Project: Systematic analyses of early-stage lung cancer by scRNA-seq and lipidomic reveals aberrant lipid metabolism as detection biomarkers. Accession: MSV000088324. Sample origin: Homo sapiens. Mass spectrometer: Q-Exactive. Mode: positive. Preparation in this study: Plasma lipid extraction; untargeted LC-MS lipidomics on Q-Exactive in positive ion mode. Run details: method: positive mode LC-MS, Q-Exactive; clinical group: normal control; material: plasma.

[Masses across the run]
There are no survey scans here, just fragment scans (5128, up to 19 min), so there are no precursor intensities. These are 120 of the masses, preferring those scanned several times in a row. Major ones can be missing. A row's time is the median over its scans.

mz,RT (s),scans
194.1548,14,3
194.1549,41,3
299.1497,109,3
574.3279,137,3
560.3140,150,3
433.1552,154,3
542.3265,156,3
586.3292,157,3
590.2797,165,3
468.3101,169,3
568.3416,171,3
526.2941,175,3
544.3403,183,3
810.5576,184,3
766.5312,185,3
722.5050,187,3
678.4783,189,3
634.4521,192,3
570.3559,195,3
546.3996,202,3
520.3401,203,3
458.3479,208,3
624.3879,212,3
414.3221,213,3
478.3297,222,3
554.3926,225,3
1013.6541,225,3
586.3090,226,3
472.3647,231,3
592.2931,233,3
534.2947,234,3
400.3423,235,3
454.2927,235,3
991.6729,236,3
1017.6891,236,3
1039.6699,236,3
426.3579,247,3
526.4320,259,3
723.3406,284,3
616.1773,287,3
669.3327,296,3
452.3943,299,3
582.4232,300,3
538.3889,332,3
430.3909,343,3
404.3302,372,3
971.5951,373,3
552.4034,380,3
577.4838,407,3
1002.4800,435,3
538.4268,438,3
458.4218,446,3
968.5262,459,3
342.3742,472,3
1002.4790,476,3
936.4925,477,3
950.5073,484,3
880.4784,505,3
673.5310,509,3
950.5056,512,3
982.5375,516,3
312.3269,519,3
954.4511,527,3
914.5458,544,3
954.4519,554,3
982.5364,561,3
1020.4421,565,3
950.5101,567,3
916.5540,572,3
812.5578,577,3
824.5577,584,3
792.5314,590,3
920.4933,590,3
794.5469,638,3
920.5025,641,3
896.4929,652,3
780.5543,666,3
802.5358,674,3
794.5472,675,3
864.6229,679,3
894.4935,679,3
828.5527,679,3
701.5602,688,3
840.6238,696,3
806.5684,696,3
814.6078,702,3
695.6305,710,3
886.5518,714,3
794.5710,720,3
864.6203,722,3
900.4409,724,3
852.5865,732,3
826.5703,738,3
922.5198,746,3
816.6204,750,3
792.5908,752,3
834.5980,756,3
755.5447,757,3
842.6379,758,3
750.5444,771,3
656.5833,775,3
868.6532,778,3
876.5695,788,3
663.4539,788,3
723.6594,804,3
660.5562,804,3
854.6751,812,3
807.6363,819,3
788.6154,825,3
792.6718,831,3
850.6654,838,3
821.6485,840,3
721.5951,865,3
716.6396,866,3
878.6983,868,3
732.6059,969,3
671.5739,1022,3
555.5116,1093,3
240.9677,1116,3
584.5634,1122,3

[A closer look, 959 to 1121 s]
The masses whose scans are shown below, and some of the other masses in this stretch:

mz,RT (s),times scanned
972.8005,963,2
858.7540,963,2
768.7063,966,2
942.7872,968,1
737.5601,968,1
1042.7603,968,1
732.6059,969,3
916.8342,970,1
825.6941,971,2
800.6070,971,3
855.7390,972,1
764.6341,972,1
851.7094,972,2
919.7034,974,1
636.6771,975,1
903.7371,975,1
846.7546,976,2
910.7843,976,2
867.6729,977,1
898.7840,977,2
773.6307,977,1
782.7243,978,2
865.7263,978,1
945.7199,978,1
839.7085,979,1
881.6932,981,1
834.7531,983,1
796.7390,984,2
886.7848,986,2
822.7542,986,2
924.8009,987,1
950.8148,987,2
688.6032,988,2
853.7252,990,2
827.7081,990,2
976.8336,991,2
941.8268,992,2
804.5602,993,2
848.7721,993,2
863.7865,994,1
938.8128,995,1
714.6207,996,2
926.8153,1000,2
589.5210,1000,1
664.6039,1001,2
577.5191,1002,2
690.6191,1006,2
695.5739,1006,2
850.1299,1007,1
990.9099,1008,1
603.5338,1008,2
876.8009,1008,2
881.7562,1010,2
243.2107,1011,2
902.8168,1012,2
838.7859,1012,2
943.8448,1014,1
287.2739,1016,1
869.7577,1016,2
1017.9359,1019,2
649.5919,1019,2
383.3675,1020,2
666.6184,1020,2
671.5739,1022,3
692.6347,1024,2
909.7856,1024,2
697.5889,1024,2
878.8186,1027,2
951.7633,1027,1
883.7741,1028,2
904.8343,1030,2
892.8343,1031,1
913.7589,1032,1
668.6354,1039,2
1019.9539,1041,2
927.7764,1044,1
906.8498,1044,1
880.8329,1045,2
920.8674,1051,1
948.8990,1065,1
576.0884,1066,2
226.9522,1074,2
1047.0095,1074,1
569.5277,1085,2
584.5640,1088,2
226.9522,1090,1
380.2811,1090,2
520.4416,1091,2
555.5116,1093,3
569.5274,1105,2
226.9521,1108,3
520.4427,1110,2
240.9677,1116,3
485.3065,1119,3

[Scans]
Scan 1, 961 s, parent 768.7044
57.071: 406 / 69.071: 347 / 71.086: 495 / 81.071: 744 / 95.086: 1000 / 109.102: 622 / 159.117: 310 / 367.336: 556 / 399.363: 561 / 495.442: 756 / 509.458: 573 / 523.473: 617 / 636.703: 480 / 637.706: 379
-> Tentative composition C47H94NO6+. Estimated probability 0.79. Likely class: Glycerolipids.
Annotated peaks: m/z 57.071 C4H9+ | m/z 69.071 C5H9+ | m/z 71.086 C5H11+ | m/z 81.071 C6H9+ | m/z 95.086 C7H11+ | m/z 109.102 C8H13+ | m/z 159.117 C12H15+ | m/z 367.336 C27H43+ | m/z 399.363 C28H47O+ | m/z 495.442 C31H59O4+ | m/z 509.458 C32H61O4+ | m/z 523.473 C33H63O4+ | m/z 636.703 C43H90NO+

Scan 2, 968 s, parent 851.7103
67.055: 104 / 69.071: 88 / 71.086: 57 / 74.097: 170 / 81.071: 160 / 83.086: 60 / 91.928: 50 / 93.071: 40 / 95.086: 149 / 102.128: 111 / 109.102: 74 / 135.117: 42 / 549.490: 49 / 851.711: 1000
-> Tentative composition C53H96NaO6+. Estimated probability 0.78.
Annotated peaks: m/z 67.055 C5H7+ | m/z 69.071 C5H9+ | m/z 71.086 C5H11+ | m/z 81.071 C6H9+ | m/z 83.086 C6H11+ | m/z 93.071 C7H9+ | m/z 95.086 C7H11+ | m/z 109.102 C8H13+ | m/z 135.117 C10H15+ | m/z 851.711 C53H96NaO6+ precursor

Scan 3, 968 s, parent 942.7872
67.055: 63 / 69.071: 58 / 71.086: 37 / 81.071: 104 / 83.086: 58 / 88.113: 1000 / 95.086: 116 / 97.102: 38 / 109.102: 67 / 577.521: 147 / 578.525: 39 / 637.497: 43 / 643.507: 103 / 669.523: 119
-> Tentative composition C57H109KNO6+. Another ion of the same compound would help confirm this. Estimated probability 0.56.
Annotated peaks: m/z 67.055 C5H7+ | m/z 69.071 C5H9+ | m/z 81.071 C6H9+ | m/z 83.086 C6H11+ | m/z 88.113 C5H14N+ | m/z 95.086 C7H11+ | m/z 109.102 C8H13+ | m/z 577.521 C37H69O4+ | m/z 643.507 C39H72KO4+ | m/z 669.523 C41H74KO4+

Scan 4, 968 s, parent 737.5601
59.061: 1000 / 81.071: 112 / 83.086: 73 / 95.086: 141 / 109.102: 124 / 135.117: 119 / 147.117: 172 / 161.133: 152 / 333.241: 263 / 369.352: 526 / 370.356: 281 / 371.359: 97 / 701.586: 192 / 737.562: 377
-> Losses from the precursor: HCl to 701.586. By mass alone: 109.102 C8H13+, 95.086 C7H11+, 83.086 C6H11+, 81.071 C6H9+, 59.061 C2H7N2+.

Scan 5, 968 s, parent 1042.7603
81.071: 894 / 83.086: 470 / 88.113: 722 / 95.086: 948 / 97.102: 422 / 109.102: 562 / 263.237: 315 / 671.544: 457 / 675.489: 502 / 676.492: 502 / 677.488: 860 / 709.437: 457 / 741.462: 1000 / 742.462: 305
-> By mass alone: 109.102 C8H13+, 97.102 C7H13+, 95.086 C7H11+, 88.113 C5H14N+, 83.086 C6H11+, 81.071 C6H9+.

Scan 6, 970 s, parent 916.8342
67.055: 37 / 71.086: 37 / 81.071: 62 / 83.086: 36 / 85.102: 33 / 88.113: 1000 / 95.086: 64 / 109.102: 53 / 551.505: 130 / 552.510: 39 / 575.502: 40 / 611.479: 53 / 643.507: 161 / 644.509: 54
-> By mass alone: 109.102 C8H13+, 95.086 C7H11+, 88.113 C5H14N+, 81.071 C6H9+.

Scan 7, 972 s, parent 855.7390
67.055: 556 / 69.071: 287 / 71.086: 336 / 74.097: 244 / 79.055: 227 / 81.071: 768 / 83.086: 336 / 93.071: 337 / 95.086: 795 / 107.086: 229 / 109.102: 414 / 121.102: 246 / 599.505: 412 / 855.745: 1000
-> By mass alone: 121.102 C9H13+, 109.102 C8H13+, 107.086 C8H11+, 95.086 C7H11+, 93.071 C7H9+, 83.086 C6H11+, 81.071 C6H9+, 79.055 C6H7+, 74.097 C4H12N+, 71.086 C5H11+, 69.071 C5H9+, 67.055 C5H7+.

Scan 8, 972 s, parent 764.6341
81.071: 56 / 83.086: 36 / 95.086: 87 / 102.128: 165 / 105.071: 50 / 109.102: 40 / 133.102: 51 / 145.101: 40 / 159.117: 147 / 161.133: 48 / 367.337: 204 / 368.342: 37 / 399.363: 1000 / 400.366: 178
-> By mass alone: 102.128 C6H16N+, 95.086 C7H11+, 81.071 C6H9+.

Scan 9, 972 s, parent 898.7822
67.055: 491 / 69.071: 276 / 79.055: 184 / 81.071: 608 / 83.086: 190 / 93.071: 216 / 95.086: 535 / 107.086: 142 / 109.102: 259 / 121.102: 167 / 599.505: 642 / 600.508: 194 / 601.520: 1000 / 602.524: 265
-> Lipid: TG 54:5 (C57H100O6, [M+NH4]+). Only the total of carbons and double bonds is known.
Annotated peaks: m/z 67.055 C5H7+ | m/z 69.071 C5H9+ | m/z 79.055 C6H7+ | m/z 81.071 C6H9+ | m/z 83.086 C6H11+ | m/z 93.071 C7H9+ | m/z 95.086 C7H11+ | m/z 107.086 C8H11+ | m/z 109.102 C8H13+ | m/z 121.102 C9H13+ | m/z 599.505 C39H67O4+ | m/z 601.520 C39H69O4+

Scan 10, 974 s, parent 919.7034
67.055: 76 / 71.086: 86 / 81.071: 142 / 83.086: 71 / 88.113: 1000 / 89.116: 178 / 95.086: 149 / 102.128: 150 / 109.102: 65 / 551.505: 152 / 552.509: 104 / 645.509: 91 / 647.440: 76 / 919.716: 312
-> By mass alone: 109.102 C8H13+, 102.128 C6H16N+, 95.086 C7H11+, 88.113 C5H14N+, 83.086 C6H11+, 81.071 C6H9+, 71.086 C5H11+, 67.055 C5H7+.

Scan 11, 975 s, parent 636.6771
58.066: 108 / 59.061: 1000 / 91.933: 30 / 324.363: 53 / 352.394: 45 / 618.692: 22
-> Formula candidates: C41H86N3O+, score 0.65. The first would be C41H85N3O as [M+H]+. Assuming C41H86N3O+: fragments: 352.394 C24H50N+, 324.363 C22H46N+, 59.061 C2H7N2+, 58.066 C3H8N+.

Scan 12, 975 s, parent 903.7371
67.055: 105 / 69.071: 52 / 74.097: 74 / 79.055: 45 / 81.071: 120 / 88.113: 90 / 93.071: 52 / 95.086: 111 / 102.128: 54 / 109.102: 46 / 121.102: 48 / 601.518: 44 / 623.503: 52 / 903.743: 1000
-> Comes out with scan 9, and together they fit one molecule, C57H100O6, as [M+NH4]+ there and [M+Na]+ here. So this ion is probably C57H100NaO6+.
Annotated peaks: m/z 67.055 C5H7+ | m/z 69.071 C5H9+ | m/z 79.055 C6H7+ | m/z 81.071 C6H9+ | m/z 93.071 C7H9+ | m/z 95.086 C7H11+ | m/z 109.102 C8H13+ | m/z 121.102 C9H13+ | m/z 903.743 C57H100NaO6+ precursor

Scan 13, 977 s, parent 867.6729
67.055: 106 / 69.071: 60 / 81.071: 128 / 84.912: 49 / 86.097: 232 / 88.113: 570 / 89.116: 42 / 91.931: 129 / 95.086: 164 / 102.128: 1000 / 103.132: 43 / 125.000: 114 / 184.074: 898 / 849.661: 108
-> By mass alone: 102.128 C6H16N+, 95.086 C7H11+, 88.113 C5H14N+, 86.097 C5H12N+, 81.071 C6H9+, 69.071 C5H9+, 67.055 C5H7+.

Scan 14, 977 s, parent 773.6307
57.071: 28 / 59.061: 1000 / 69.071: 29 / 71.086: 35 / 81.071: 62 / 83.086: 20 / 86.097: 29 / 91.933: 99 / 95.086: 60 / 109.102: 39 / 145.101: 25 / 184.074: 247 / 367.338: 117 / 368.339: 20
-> By mass alone: 95.086 C7H11+, 81.071 C6H9+, 59.061 C2H7N2+.

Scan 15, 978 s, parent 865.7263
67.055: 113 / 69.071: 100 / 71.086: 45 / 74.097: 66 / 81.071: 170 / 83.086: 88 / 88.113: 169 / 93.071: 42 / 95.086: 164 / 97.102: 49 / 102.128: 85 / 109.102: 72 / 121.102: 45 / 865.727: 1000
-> Ion C54H98NaO6+, likely [M+Na]+ of C54H98O6; structure open. Estimated probability 0.93. Likely class: Glycerolipids.
Annotated peaks: m/z 67.055 C5H7+ | m/z 69.071 C5H9+ | m/z 71.086 C5H11+ | m/z 81.071 C6H9+ | m/z 83.086 C6H11+ | m/z 93.071 C7H9+ | m/z 95.086 C7H11+ | m/z 97.102 C7H13+ | m/z 109.102 C8H13+ | m/z 121.102 C9H13+ | m/z 865.727 C54H98NaO6+ precursor

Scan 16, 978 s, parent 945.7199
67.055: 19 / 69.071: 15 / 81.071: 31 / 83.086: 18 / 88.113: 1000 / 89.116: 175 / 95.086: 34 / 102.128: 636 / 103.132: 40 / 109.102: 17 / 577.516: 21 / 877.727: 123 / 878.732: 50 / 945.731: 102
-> By mass alone: 102.128 C6H16N+, 88.113 C5H14N+.

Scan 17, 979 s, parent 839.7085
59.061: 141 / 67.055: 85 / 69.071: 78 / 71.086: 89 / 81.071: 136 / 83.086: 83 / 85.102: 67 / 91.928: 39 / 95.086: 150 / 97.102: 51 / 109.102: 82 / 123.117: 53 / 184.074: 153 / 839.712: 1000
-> By mass alone: 123.117 C9H15+, 109.102 C8H13+, 97.102 C7H13+, 95.086 C7H11+, 85.102 C6H13+, 83.086 C6H11+, 81.071 C6H9+, 71.086 C5H11+, 69.071 C5H9+, 67.055 C5H7+, 59.061 C2H7N2+.

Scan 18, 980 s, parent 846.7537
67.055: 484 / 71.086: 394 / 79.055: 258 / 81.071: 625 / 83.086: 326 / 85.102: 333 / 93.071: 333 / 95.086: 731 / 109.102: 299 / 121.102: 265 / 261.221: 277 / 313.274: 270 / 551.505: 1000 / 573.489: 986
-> [M+NH4]+ of TG 50:3, C53H96O6 (rule-based lipid annotation).
Annotated peaks: m/z 67.055 C5H7+ | m/z 71.086 C5H11+ | m/z 79.055 C6H7+ | m/z 81.071 C6H9+ | m/z 83.086 C6H11+ | m/z 85.102 C6H13+ | m/z 93.071 C7H9+ | m/z 95.086 C7H11+ | m/z 109.102 C8H13+ | m/z 121.102 C9H13+ | m/z 261.221 C18H29O+ | m/z 313.274 C19H37O3+ | m/z 551.505 C35H67O4+ | m/z 573.489 C37H65O4+

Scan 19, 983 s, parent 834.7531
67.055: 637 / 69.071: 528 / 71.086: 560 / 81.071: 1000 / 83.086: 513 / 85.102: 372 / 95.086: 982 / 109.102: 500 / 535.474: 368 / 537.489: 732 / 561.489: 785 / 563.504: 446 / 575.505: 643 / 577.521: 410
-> Lipid: TG 49:2 (C52H96O6, [M+NH4]+).
Annotated peaks: m/z 67.055 C5H7+ | m/z 69.071 C5H9+ | m/z 71.086 C5H11+ | m/z 81.071 C6H9+ | m/z 83.086 C6H11+ | m/z 85.102 C6H13+ | m/z 95.086 C7H11+ | m/z 109.102 C8H13+ | m/z 535.474 C34H63O4+ | m/z 537.489 C34H65O4+ | m/z 561.489 C36H65O4+ | m/z 563.504 C36H67O4+ | m/z 575.505 C37H67O4+ | m/z 577.521 C37H69O4+

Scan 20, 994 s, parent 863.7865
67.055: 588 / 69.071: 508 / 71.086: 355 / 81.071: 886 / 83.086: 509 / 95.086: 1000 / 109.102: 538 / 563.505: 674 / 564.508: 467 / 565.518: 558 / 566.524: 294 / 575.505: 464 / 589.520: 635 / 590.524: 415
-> Tentative composition C54H104NO6+.

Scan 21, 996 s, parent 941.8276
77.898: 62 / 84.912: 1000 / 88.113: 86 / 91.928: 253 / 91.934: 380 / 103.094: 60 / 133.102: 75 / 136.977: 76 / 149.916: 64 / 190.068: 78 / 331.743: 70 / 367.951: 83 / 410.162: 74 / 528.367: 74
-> Tentative composition C59H109N2O6+. Another ion of the same compound would help confirm this. Some main peaks are unassigned, so the spectrum may be mixed.

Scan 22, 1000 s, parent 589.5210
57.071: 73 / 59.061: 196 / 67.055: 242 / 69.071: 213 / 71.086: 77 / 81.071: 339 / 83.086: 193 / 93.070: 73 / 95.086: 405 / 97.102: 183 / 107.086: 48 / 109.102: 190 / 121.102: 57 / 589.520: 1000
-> Ion C38H69O4+, likely [M+H-H2O]+ of C38H70O5; structure open. Estimated probability 0.85.
Annotated peaks: m/z 57.071 C4H9+ | m/z 67.055 C5H7+ | m/z 69.071 C5H9+ | m/z 71.086 C5H11+ | m/z 81.071 C6H9+ | m/z 83.086 C6H11+ | m/z 93.070 C7H9+ | m/z 95.086 C7H11+ | m/z 97.102 C7H13+ | m/z 107.086 C8H11+ | m/z 109.102 C8H13+ | m/z 121.102 C9H13+ | m/z 589.520 C38H69O4+ precursor

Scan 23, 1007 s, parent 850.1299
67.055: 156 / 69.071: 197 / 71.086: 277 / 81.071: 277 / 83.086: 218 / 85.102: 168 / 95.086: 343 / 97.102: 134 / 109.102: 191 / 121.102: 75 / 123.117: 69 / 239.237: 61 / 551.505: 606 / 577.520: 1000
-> By mass alone: 123.117 C9H15+, 109.102 C8H13+, 97.102 C7H13+, 95.086 C7H11+, 85.102 C6H13+, 83.086 C6H11+, 81.071 C6H9+, 71.086 C5H11+, 69.071 C5H9+, 67.055 C5H7+.

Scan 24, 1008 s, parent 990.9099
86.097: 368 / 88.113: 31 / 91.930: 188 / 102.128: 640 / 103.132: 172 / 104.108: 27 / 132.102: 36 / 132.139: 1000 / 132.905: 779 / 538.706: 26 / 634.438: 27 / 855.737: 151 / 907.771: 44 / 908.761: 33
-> By mass alone: 132.139 C7H18NO+, 102.128 C6H16N+, 86.097 C5H12N+. Commonly read as 86.097 (leucine or isoleucine immonium), though other structures fit.

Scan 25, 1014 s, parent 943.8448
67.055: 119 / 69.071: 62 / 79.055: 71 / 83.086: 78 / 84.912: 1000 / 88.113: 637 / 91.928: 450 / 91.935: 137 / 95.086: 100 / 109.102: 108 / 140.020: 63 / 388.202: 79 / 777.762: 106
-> By mass alone: 109.102 C8H13+, 95.086 C7H11+, 88.113 C5H14N+, 83.086 C6H11+, 79.055 C6H7+, 69.071 C5H9+, 67.055 C5H7+.

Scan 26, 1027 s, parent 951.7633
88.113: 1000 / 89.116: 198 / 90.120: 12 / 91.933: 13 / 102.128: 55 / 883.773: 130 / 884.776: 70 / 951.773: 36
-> By mass alone: 102.128 C6H16N+, 88.113 C5H14N+.

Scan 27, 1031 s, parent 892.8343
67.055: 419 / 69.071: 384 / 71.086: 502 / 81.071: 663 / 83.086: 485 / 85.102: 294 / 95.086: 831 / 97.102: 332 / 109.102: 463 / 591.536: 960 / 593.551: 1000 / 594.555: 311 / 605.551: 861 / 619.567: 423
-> Level 3: TG 53:1 | C56H106O6 | [M+NH4]+.
Annotated peaks: m/z 67.055 C5H7+ | m/z 69.071 C5H9+ | m/z 71.086 C5H11+ | m/z 81.071 C6H9+ | m/z 83.086 C6H11+ | m/z 85.102 C6H13+ | m/z 95.086 C7H11+ | m/z 97.102 C7H13+ | m/z 109.102 C8H13+ | m/z 591.536 C38H71O4+ | m/z 593.551 C38H73O4+ | m/z 605.551 C39H73O4+ | m/z 619.567 C40H75O4+

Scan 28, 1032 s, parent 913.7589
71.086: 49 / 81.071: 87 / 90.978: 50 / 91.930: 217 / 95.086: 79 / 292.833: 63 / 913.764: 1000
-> Comes out with scan 27, and together they fit one molecule, C56H106O6, as [M+NH4]+ there and [M+K]+ here. That would make the ion C56H106KO6+.

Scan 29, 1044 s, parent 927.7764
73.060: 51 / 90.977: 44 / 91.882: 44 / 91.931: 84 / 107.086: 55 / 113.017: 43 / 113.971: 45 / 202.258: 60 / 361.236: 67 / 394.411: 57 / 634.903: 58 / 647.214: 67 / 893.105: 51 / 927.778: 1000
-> Composition C57H108KO6+; not identified further. Another ion of the same compound would help confirm this.

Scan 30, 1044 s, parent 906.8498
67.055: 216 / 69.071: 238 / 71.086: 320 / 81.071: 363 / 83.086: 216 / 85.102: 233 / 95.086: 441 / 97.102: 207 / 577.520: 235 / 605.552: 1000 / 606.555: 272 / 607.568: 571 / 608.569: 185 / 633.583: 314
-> [M+NH4]+ of TG 54:1, C57H108O6 (rule-based lipid annotation).
Annotated peaks: m/z 67.055 C5H7+ | m/z 69.071 C5H9+ | m/z 71.086 C5H11+ | m/z 81.071 C6H9+ | m/z 83.086 C6H11+ | m/z 85.102 C6H13+ | m/z 95.086 C7H11+ | m/z 97.102 C7H13+ | m/z 577.520 C37H69O4+ | m/z 605.552 C39H73O4+ | m/z 607.568 C39H75O4+ | m/z 633.583 C41H77O4+

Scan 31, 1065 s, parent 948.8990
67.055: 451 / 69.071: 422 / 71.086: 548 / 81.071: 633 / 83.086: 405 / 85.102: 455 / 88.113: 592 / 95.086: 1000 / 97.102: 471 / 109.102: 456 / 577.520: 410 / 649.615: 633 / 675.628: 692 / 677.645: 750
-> Tentative composition C60H118NO6+. Estimated probability 0.87.
Annotated peaks: m/z 67.055 C5H7+ | m/z 69.071 C5H9+ | m/z 71.086 C5H11+ | m/z 81.071 C6H9+ | m/z 83.086 C6H11+ | m/z 85.102 C6H13+ | m/z 95.086 C7H11+ | m/z 97.102 C7H13+ | m/z 109.102 C8H13+ | m/z 577.520 C37H69O4+ | m/z 649.615 C42H81O4+ | m/z 675.628 C44H83O4+ | m/z 677.645 C44H85O4+

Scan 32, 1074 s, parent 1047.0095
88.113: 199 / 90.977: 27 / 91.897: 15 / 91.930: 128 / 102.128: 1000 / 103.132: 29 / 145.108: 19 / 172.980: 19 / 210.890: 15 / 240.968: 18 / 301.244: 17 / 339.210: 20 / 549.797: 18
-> By mass alone: 102.128 C6H16N+, 88.113 C5H14N+.

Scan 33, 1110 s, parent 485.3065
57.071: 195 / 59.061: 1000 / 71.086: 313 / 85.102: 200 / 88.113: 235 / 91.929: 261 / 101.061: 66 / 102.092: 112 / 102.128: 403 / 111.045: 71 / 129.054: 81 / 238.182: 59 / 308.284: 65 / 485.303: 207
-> By mass alone: 102.128 C6H16N+, 88.113 C5H14N+, 85.102 C6H13+, 71.086 C5H11+, 59.061 C2H7N2+, 57.071 C4H9+.

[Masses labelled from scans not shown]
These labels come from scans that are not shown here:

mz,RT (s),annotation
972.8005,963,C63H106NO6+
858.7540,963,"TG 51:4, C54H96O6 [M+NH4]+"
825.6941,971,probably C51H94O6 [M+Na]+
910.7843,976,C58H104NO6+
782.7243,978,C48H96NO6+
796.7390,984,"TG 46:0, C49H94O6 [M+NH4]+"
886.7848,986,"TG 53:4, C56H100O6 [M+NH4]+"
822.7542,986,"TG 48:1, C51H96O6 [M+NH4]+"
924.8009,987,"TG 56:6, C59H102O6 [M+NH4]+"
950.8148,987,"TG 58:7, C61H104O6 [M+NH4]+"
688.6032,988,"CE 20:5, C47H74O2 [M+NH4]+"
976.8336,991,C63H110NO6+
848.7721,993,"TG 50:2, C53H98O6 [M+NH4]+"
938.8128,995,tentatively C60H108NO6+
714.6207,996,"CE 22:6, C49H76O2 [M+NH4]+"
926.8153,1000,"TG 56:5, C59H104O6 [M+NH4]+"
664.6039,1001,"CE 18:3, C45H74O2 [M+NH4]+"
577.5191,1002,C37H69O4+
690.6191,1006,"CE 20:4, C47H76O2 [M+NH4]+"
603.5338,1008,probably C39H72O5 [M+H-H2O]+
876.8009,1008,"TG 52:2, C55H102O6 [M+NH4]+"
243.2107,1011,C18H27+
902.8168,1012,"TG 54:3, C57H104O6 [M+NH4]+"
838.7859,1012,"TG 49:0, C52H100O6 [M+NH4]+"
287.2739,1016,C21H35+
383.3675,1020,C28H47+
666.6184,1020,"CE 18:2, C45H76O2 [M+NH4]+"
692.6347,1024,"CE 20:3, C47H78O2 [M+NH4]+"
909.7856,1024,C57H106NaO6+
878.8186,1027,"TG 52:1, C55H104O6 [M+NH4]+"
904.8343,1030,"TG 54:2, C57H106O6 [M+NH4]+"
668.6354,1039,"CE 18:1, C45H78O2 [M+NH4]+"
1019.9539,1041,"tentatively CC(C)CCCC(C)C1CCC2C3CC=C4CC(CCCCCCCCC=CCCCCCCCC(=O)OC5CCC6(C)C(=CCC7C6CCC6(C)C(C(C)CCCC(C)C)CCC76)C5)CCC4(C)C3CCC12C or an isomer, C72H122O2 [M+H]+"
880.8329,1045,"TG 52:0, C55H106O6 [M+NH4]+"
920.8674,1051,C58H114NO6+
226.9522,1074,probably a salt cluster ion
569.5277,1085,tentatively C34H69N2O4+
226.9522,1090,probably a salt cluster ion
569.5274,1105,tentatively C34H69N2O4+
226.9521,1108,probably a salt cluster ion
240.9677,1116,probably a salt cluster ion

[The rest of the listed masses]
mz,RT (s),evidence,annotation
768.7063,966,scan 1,tentatively C47H94NO6+
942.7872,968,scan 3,tentatively C57H109KNO6+
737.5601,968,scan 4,unknown
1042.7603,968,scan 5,unknown
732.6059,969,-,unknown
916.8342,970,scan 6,unknown
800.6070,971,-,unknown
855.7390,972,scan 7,unknown
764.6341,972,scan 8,unknown
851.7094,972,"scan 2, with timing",probably [M+Na]+ of the molecule that gives 846.7546 (TG 50:3)
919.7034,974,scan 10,unknown
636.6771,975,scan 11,unknown
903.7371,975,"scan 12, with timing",probably [M+Na]+ of the molecule that gives 898.7840 (TG 54:5)
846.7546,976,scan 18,"TG 50:3, C53H96O6 [M+NH4]+"
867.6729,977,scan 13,unknown
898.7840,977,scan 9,"TG 54:5, C57H100O6 [M+NH4]+"
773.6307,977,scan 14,unknown
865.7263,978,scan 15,probably C54H98O6 [M+Na]+
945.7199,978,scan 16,unknown
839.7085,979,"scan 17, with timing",probably [M+Na]+ of the molecule that gives 834.7531 (TG 49:2)
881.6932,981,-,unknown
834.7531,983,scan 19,"TG 49:2, C52H96O6 [M+NH4]+"
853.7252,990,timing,probably [M+Na]+ of the molecule that gives 848.7721 (TG 50:2)
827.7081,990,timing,probably [M+Na]+ of the molecule that gives 822.7542 (TG 48:1)
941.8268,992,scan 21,tentatively C59H109N2O6+ (the spectrum may be mixed)
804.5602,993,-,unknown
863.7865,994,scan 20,perhaps an isotope peak of C54H104NO6+
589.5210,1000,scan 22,probably C38H70O5 [M+H-H2O]+
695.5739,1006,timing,probably [M+Na]+ of the molecule that gives 690.6191 (CE 20:4)
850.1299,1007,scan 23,unknown
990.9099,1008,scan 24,unknown
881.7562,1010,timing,probably [M+Na]+ of the molecule that gives 876.8009 (TG 52:2)
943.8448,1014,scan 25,unknown
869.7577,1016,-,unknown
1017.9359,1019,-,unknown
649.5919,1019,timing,probably [M+H]+ of the molecule that gives 666.6184 (CE 18:2)
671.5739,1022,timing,probably [M+Na]+ of the molecule that gives 666.6184 (CE 18:2)
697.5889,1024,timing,probably [M+Na]+ of the molecule that gives 692.6347 (CE 20:3)
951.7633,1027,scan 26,unknown
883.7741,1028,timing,probably [M+Na]+ of the molecule that gives 878.8186 (TG 52:1)
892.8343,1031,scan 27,"TG 53:1, C56H106O6 [M+NH4]+"
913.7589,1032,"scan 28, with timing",probably [M+K]+ of the molecule that gives 892.8343 (TG 53:1)
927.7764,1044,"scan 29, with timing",probably [M+K]+ of the molecule that gives 906.8498 (TG 54:1)
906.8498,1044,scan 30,"TG 54:1, C57H108O6 [M+NH4]+"
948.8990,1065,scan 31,tentatively C60H118NO6+
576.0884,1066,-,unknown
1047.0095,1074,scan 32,unknown
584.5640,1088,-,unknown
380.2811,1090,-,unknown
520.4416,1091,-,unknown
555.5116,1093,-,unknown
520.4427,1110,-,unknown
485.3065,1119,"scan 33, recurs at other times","unknown (perhaps background, or a peak's tail)"

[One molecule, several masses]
- At 976 s, 2 masses probably come from one molecule, TG 50:3 (C53H96O6): 846.7546 [M+NH4]+ and 851.7094 [M+Na]+.
- At 977 s, 2 masses probably come from one molecule, TG 54:5 (C57H100O6): 898.7840 [M+NH4]+ and 903.7371 [M+Na]+.
- At 983 s, 2 masses probably come from one molecule, TG 49:2 (C52H96O6): 834.7531 [M+NH4]+ and 839.7085 [M+Na]+.
- At 986 s, 2 masses probably come from one molecule, TG 48:1 (C51H96O6): 822.7542 [M+NH4]+ and 827.7081 [M+Na]+.
- At 993 s, 2 masses probably come from one molecule, TG 50:2 (C53H98O6): 848.7721 [M+NH4]+ and 853.7252 [M+Na]+.
- At 1006 s, 2 masses probably come from one molecule, CE 20:4 (C47H76O2): 690.6191 [M+NH4]+ and 695.5739 [M+Na]+.
- At 1008 s, 2 masses probably come from one molecule, TG 52:2 (C55H102O6): 876.8009 [M+NH4]+ and 881.7562 [M+Na]+.
- At 1020 s, 3 masses probably come from one molecule, CE 18:2 (C45H76O2): 666.6184 [M+NH4]+, 649.5919 [M+H]+ and 671.5739 [M+Na]+.
- At 1024 s, 2 masses probably come from one molecule, CE 20:3 (C47H78O2): 692.6347 [M+NH4]+ and 697.5889 [M+Na]+.
- At 1027 s, 2 masses probably come from one molecule, TG 52:1 (C55H104O6): 878.8186 [M+NH4]+ and 883.7741 [M+Na]+.
- At 1031 s, 2 masses probably come from one molecule, TG 53:1 (C56H106O6): 892.8343 [M+NH4]+ and 913.7589 [M+K]+.
- At 1044 s, 2 masses probably come from one molecule, TG 54:1 (C57H108O6): 906.8498 [M+NH4]+ and 927.7764 [M+K]+.